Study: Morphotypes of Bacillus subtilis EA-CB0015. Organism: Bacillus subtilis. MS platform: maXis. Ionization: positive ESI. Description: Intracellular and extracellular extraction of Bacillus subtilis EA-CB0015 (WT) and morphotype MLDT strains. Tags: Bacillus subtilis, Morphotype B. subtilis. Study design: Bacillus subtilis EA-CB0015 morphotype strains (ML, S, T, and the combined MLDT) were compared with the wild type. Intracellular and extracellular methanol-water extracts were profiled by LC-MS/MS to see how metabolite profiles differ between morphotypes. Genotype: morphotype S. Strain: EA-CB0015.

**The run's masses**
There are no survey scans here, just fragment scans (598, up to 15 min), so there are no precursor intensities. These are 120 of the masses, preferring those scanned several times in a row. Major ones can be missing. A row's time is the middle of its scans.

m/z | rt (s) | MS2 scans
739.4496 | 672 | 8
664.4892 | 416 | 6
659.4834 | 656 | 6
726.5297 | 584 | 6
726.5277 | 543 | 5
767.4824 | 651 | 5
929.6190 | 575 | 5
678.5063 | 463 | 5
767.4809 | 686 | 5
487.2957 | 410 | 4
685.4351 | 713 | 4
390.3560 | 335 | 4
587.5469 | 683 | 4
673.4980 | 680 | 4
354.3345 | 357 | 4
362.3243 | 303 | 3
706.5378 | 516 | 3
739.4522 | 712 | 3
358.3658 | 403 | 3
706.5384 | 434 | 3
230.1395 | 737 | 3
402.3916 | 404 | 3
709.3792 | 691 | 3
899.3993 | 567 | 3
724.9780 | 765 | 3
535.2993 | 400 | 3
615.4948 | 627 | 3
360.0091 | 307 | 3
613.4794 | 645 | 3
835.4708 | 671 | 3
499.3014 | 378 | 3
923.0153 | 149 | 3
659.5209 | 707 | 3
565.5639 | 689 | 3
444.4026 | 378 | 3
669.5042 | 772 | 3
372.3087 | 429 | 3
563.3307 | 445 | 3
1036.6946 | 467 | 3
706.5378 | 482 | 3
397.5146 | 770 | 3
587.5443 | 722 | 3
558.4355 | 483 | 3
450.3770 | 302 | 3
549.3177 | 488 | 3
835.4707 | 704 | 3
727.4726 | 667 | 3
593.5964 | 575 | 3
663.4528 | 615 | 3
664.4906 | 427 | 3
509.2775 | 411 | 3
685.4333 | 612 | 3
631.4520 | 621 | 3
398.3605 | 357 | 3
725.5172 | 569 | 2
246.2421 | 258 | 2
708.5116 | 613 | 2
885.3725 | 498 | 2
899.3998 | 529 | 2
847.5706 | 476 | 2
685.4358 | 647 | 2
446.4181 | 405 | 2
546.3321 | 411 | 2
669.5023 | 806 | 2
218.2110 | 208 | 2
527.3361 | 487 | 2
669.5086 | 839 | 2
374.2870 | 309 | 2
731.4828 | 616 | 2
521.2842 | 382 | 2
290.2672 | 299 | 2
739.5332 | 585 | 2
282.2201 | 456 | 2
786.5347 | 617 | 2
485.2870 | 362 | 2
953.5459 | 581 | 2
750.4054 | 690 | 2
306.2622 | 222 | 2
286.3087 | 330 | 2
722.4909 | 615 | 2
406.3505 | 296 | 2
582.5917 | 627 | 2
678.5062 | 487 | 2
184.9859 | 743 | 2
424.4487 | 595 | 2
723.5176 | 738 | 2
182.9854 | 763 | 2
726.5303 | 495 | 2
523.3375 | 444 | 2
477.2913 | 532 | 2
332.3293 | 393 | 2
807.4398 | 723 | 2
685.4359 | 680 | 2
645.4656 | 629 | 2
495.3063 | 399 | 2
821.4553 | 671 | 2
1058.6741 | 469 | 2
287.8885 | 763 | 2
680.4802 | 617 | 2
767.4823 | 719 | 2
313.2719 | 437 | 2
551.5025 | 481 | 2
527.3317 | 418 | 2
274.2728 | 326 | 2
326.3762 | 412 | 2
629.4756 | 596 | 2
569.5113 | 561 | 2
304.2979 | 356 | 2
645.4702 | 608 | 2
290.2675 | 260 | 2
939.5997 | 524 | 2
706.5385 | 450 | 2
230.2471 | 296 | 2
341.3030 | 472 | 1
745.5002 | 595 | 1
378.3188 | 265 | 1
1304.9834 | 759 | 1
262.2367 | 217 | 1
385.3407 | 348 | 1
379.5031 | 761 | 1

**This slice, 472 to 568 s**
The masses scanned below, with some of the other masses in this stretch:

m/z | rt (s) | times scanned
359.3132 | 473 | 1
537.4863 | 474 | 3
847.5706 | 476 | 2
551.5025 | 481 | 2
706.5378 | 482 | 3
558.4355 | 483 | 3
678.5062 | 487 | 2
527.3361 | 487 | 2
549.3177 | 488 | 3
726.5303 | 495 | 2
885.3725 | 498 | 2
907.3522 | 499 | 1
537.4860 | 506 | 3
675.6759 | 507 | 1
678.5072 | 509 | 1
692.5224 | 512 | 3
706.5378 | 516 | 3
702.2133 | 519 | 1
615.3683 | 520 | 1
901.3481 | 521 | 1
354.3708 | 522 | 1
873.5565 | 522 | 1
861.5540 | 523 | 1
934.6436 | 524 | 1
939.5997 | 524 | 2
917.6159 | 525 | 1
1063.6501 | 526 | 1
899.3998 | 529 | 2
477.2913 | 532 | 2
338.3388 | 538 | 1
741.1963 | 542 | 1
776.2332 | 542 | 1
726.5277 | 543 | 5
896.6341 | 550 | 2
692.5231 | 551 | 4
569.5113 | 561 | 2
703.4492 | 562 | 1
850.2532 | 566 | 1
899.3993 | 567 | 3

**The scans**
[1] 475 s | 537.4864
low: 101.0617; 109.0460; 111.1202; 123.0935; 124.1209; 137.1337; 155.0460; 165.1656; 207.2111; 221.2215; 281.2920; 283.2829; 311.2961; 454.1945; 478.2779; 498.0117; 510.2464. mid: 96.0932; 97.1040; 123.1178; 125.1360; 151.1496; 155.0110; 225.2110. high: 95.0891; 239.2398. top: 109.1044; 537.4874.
Ion formula probably C34H65O4+. Much of the strong signal is not assigned to this ion.

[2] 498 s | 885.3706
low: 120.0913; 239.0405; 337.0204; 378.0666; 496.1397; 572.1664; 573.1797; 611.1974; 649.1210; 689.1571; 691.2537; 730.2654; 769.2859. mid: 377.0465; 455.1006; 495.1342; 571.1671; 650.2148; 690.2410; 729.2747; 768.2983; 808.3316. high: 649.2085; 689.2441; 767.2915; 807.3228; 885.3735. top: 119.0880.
Ion formula probably C53H59O8P2+.
Annotated peaks:
  689.1571 = C39H31O8P2+
  729.2747 = C41H47O8P2+
  769.2859 = C47H47O6P2+
  807.3228 = C47H53O8P2+ (C6H6 lost)
  885.3735 = C53H59O8P2+ (precursor)

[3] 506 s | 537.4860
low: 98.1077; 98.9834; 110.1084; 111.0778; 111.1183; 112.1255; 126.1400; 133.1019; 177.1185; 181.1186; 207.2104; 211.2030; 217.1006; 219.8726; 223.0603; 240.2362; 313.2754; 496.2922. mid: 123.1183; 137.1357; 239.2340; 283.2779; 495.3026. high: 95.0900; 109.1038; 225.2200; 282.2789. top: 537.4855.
Small ions: 133.1019 C10H13+, 123.1183 C9H15+, 111.1183 C8H15+.

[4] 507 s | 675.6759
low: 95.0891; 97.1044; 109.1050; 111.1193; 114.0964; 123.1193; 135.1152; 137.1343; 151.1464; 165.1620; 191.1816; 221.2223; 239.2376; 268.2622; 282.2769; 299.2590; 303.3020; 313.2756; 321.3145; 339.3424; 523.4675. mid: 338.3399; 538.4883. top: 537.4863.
Ion formula C44H87N2O2+; adduct and structure open. Much of the strong signal is not assigned to this ion.

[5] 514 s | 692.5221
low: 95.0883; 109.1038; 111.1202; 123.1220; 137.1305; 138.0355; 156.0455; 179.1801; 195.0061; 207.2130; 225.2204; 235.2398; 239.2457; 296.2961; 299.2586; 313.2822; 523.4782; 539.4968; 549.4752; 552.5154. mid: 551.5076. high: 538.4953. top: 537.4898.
Ion formula C37H75NO8P+; adduct and structure open. This scan alone may not settle the call.
Annotated peaks:
  225.2204 = C15H29O+
  299.2586 = C18H35O3+
  537.4898 = C34H65O4+
  551.5076 = C35H67O4+

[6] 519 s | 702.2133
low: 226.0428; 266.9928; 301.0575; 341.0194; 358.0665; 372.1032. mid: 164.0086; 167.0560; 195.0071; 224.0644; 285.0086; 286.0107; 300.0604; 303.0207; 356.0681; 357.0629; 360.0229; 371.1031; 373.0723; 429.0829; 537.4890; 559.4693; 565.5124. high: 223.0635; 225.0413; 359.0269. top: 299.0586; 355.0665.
Likely siloxane background ion.

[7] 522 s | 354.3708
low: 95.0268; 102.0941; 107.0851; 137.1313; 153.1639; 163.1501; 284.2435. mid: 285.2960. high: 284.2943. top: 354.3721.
Tentatively amylamine-C18:0, CCCCCCCCCCCCCCCCCC(=O)NCCCCC or a related isomer (C23H47NO, [M+H]+). This scan alone may not settle the call.
Annotated peaks:
  284.2943 = C18H38NO+ (C5H10 lost)
  354.3721 = C23H48NO+ (precursor)
Candidates for C23H47NO [M+H]+, with the chance of each:
  amylamine-C18:0, CCCCCCCCCCCCCCCCCC(=O)NCCCCC (0.20)
  N-(3-methylbutyl)octadecanamide, CCCCCCCCCCCCCCCCCC(=O)NCCC(C)C (0.07)
  not listed (0.73)

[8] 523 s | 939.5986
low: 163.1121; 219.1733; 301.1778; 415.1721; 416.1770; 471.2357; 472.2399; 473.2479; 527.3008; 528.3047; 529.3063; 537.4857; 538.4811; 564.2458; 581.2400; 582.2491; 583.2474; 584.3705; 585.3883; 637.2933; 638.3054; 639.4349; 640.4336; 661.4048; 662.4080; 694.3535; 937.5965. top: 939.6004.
Ion formula probably C56H84NaO10+.
Annotated peaks:
  163.1121 = C11H15O+
  301.1778 = C17H26NaO3+
  585.3883 = C37H54NaO4+
  639.4349 = C41H60NaO4+
  661.4048 = C39H58NaO7+
Candidates for C56H84O10 [M+Na]+, with the chance of each:
  CC(C)(C)c1cc(CCC(=O)OCC(CO)(COC(=O)CCc2cc(C(C)(C)C)c(O)c(C(C)(C)C)c2)COC(=O)CCc2cc(C(C)(C)C)c(O)c(C(C)(C)C)c2)cc(C(C)(C)C)c1O (0.38)
  not listed (0.62)

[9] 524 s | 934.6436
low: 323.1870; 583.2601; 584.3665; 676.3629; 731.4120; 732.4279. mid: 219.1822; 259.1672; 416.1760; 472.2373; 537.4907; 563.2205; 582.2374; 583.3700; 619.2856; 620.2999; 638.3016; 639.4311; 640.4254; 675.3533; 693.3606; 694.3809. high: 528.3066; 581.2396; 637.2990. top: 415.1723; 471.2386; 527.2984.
Ion formula probably C56H88NO10+. This scan alone may not settle the call.
Annotated peaks:
  323.1870 = C18H27O5+
  415.1723 = C30H23O2+
  471.2386 = C27H35O7+
  472.2373 = C26H34NO7+
  527.2984 = C31H43O7+
  537.4907 = C34H65O4+
  581.2396 = C32H37O10+
  582.2374 = C31H36NO10+
  583.2601 = C32H39O10+
  637.2990 = C36H45O10+
  638.3016 = C35H44NO10+
  639.4311 = C39H59O7+
  640.4254 = C38H58NO7+
  693.3606 = C40H53O10+

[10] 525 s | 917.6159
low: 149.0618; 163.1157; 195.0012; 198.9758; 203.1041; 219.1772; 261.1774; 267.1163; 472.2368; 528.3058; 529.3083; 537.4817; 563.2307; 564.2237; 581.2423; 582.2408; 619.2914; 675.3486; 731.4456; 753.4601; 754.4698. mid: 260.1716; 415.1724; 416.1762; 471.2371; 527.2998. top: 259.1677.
Likely CC(C)(C)c1cc(CCC(=O)OCC(CO)(COC(=O)CCc2cc(C(C)(C)C)c(O)c(C(C)(C)C)c2)COC(=O)CCc2cc(C(C)(C)C)c(O)c(C(C)(C)C)c2)cc(C(C)(C)C)c1O (C56H84O10, [M+H]+).
Annotated peaks:
  259.1677 = C17H23O2+
  415.1724 = C30H23O2+
  527.2998 = C31H43O7+
  563.2307 = C32H35O9+
  581.2423 = C32H37O10+
  753.4601 = C44H65O10+
Candidates for C56H84O10 [M+H]+, with the chance of each:
  CC(C)(C)c1cc(CCC(=O)OCC(CO)(COC(=O)CCc2cc(C(C)(C)C)c(O)c(C(C)(C)C)c2)COC(=O)CCc2cc(C(C)(C)C)c(O)c(C(C)(C)C)c2)cc(C(C)(C)C)c1O (0.71)
  not listed (0.29)

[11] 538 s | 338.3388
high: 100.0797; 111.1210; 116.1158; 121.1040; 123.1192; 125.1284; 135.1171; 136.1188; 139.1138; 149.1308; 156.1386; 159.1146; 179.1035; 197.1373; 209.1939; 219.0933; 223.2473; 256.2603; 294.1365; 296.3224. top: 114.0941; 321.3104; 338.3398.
Ion formula probably C22H44NO+. This scan alone may not settle the call. Much of the strong signal is not assigned to this ion.

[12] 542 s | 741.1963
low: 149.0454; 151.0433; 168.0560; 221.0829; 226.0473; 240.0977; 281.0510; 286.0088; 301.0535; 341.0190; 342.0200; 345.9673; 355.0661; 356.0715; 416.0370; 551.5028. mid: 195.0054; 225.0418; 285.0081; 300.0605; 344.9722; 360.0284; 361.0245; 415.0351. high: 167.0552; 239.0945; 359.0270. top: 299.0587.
Likely siloxane background ion.

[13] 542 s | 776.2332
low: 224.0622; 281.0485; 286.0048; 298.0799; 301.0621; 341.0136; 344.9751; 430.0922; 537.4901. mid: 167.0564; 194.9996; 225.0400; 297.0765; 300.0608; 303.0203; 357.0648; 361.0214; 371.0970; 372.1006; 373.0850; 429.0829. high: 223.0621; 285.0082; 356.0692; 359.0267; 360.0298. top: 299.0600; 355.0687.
Likely siloxane background ion.

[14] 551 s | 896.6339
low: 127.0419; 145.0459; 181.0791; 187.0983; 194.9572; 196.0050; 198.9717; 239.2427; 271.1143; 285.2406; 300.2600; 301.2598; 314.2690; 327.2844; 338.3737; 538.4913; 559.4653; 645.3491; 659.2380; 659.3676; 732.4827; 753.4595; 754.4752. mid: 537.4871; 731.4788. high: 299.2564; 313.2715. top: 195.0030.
Level 4: C46H90NO15+.
Annotated peaks:
  285.2406 = C17H33O3+
  299.2564 = C18H35O3+
  314.2690 = C18H36NO3+
  537.4871 = C34H65O4+
  731.4788 = C35H71O15+
  753.4595 = C37H69O15+

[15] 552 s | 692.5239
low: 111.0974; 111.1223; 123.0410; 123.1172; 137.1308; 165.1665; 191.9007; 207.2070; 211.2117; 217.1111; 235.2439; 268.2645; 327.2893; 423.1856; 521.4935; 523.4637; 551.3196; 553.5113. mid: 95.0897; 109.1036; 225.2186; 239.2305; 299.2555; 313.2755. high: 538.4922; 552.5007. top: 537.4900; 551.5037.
Lipid: PE 32:0 (C37H74NO8P, [M+H]+).
Annotated peaks:
  123.1172 = C9H15+
  235.2439 = C17H31+
  268.2645 = C17H34NO+
  313.2755 = C19H37O3+
  327.2893 = C20H39O3+
  521.4935 = C34H65O3+
  537.4900 = C34H65O4+
  551.5037 = C35H67O4+
  552.5007 = C34H66NO4+

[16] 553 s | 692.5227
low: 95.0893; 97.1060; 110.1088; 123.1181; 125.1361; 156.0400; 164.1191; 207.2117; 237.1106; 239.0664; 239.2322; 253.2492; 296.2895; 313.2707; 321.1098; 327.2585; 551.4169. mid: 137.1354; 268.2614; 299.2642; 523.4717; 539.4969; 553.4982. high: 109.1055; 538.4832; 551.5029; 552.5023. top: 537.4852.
phosphatidylethanolamine; PE 32:0; C37H74NO8P; [M+H]+.
Annotated peaks:
  123.1181 = C9H15+
  207.2117 = C15H27+
  237.1106 = C13H17O4+
  239.0664 = C8H16O6P+
  321.1098 = C13H22O7P+
  523.4717 = C33H63O4+
  538.4832 = C33H64NO4+
  551.5029 = C35H67O4+
  552.5023 = C34H66NO4+

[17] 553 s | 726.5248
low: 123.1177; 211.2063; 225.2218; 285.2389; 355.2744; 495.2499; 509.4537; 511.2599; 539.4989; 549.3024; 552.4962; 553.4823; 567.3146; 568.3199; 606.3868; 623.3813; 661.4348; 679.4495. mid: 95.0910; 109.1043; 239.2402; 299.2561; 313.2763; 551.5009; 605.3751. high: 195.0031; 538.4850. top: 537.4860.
Ion formula probably C37H77NO10P+. Class: Glycerophospholipids.
Annotated peaks:
  123.1177 = C9H15+
  211.2063 = C14H27O+
  225.2218 = C15H29O+
  313.2763 = C19H37O3+
  509.4537 = C32H61O4+
  537.4860 = C34H65O4+
  538.4850 = C33H64NO4+
  553.4823 = C34H65O5+

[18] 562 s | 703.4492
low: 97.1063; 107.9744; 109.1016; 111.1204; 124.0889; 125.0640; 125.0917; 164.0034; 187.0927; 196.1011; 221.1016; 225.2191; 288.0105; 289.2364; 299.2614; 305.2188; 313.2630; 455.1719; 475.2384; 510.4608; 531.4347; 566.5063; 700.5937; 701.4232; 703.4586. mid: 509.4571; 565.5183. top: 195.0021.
Ion formula probably C35H69NaO10P+.
Annotated peaks:
  195.0021 = C3H9NaO6P+
  703.4586 = C35H69NaO10P+ (precursor)

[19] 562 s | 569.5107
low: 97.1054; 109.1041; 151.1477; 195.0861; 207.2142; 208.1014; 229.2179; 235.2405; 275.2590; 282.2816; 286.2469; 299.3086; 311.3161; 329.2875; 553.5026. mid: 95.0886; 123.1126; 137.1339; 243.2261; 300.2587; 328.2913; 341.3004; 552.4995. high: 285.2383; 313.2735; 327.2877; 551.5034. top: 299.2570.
Ion formula probably C35H69O5+.
Annotated peaks:
  137.1339 = C10H17+
  151.1477 = C11H19+
  229.2179 = C14H29O2+
  275.2590 = C16H35O3+
  299.2570 = C18H35O3+
  313.2735 = C19H37O3+
  327.2877 = C20H39O3+
  551.5034 = C35H67O4+ (H2O lost)

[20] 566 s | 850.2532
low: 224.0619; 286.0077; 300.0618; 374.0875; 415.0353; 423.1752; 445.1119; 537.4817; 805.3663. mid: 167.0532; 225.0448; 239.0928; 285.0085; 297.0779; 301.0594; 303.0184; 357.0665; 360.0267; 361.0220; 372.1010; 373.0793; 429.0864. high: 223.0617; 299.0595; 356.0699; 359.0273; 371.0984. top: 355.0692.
Likely siloxane background ion.

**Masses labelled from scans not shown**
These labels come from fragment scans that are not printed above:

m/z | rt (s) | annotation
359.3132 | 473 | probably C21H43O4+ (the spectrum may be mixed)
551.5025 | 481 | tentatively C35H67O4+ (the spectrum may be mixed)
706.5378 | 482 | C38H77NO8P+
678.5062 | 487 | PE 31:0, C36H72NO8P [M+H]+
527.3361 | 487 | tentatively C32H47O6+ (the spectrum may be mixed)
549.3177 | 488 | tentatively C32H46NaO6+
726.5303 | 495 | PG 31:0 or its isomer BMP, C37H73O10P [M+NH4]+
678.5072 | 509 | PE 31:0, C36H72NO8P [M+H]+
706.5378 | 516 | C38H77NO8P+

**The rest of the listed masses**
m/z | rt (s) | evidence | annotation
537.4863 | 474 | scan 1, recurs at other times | tentatively C34H65O4+ (the spectrum may be mixed) (perhaps background, or a peak's tail)
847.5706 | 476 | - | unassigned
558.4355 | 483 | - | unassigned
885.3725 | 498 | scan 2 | tentatively C53H59O8P2+
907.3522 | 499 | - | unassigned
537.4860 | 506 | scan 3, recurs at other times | unassigned (perhaps background, or a peak's tail)
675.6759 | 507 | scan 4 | probably C44H87N2O2+ (the spectrum may be mixed)
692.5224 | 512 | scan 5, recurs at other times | probably C37H75NO8P+ (perhaps background, or a peak's tail)
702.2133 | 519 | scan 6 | probably a siloxane background ion
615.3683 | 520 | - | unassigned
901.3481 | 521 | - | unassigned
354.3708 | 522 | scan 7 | tentatively amylamine-C18:0 or an isomer, C23H47NO [M+H]+
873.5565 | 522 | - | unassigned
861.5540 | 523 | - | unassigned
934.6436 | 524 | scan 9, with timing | probably [M+NH4]+ of the molecule that gives 917.6159 (C56H84O10), usually a lab contaminant
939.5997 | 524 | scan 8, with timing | probably [M+Na]+ of the molecule that gives 917.6159 (C56H84O10), usually a lab contaminant
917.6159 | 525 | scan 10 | likely CC(C)(C)c1cc(CCC(=O)OCC(CO)(COC(=O)CCc2cc(C(C)(C)C)c(O)c(C(C)(C)C)c2)COC(=O)CCc2cc(C(C)(C)C)c(O)c(C(C)(C)C)c2)cc(C(C)(C)C)c1O, C56H84O10 [M+H]+, usually a lab contaminant
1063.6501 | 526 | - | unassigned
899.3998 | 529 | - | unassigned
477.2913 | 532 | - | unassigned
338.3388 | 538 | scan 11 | tentatively C22H44NO+ (the spectrum may be mixed)
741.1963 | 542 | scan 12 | probably a siloxane background ion
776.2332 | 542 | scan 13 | probably a siloxane background ion
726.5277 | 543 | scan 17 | tentatively C37H77NO10P+
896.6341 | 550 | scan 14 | C46H90NO15+
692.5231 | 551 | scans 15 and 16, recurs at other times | PE 32:0, C37H74NO8P [M+H]+ (perhaps background, or a peak's tail)
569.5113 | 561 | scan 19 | tentatively C35H69O5+
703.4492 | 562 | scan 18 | tentatively C35H69NaO10P+
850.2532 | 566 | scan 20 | probably a siloxane background ion
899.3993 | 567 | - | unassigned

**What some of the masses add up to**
- At 525 s, 3 masses probably come from one molecule, likely CC(C)(C)c1cc(CCC(=O)OCC(CO)(COC(=O)CCc2cc(C(C)(C)C)c(O)c(C(C)(C)C)c2)COC(=O)CCc2cc(C(C)(C)C)c(O)c(C(C)(C)C)c2)cc(C(C)(C)C)c1O (C56H84O10), usually a lab contaminant: 917.6159 [M+H]+, 939.5997 [M+Na]+ and 934.6436 [M+NH4]+.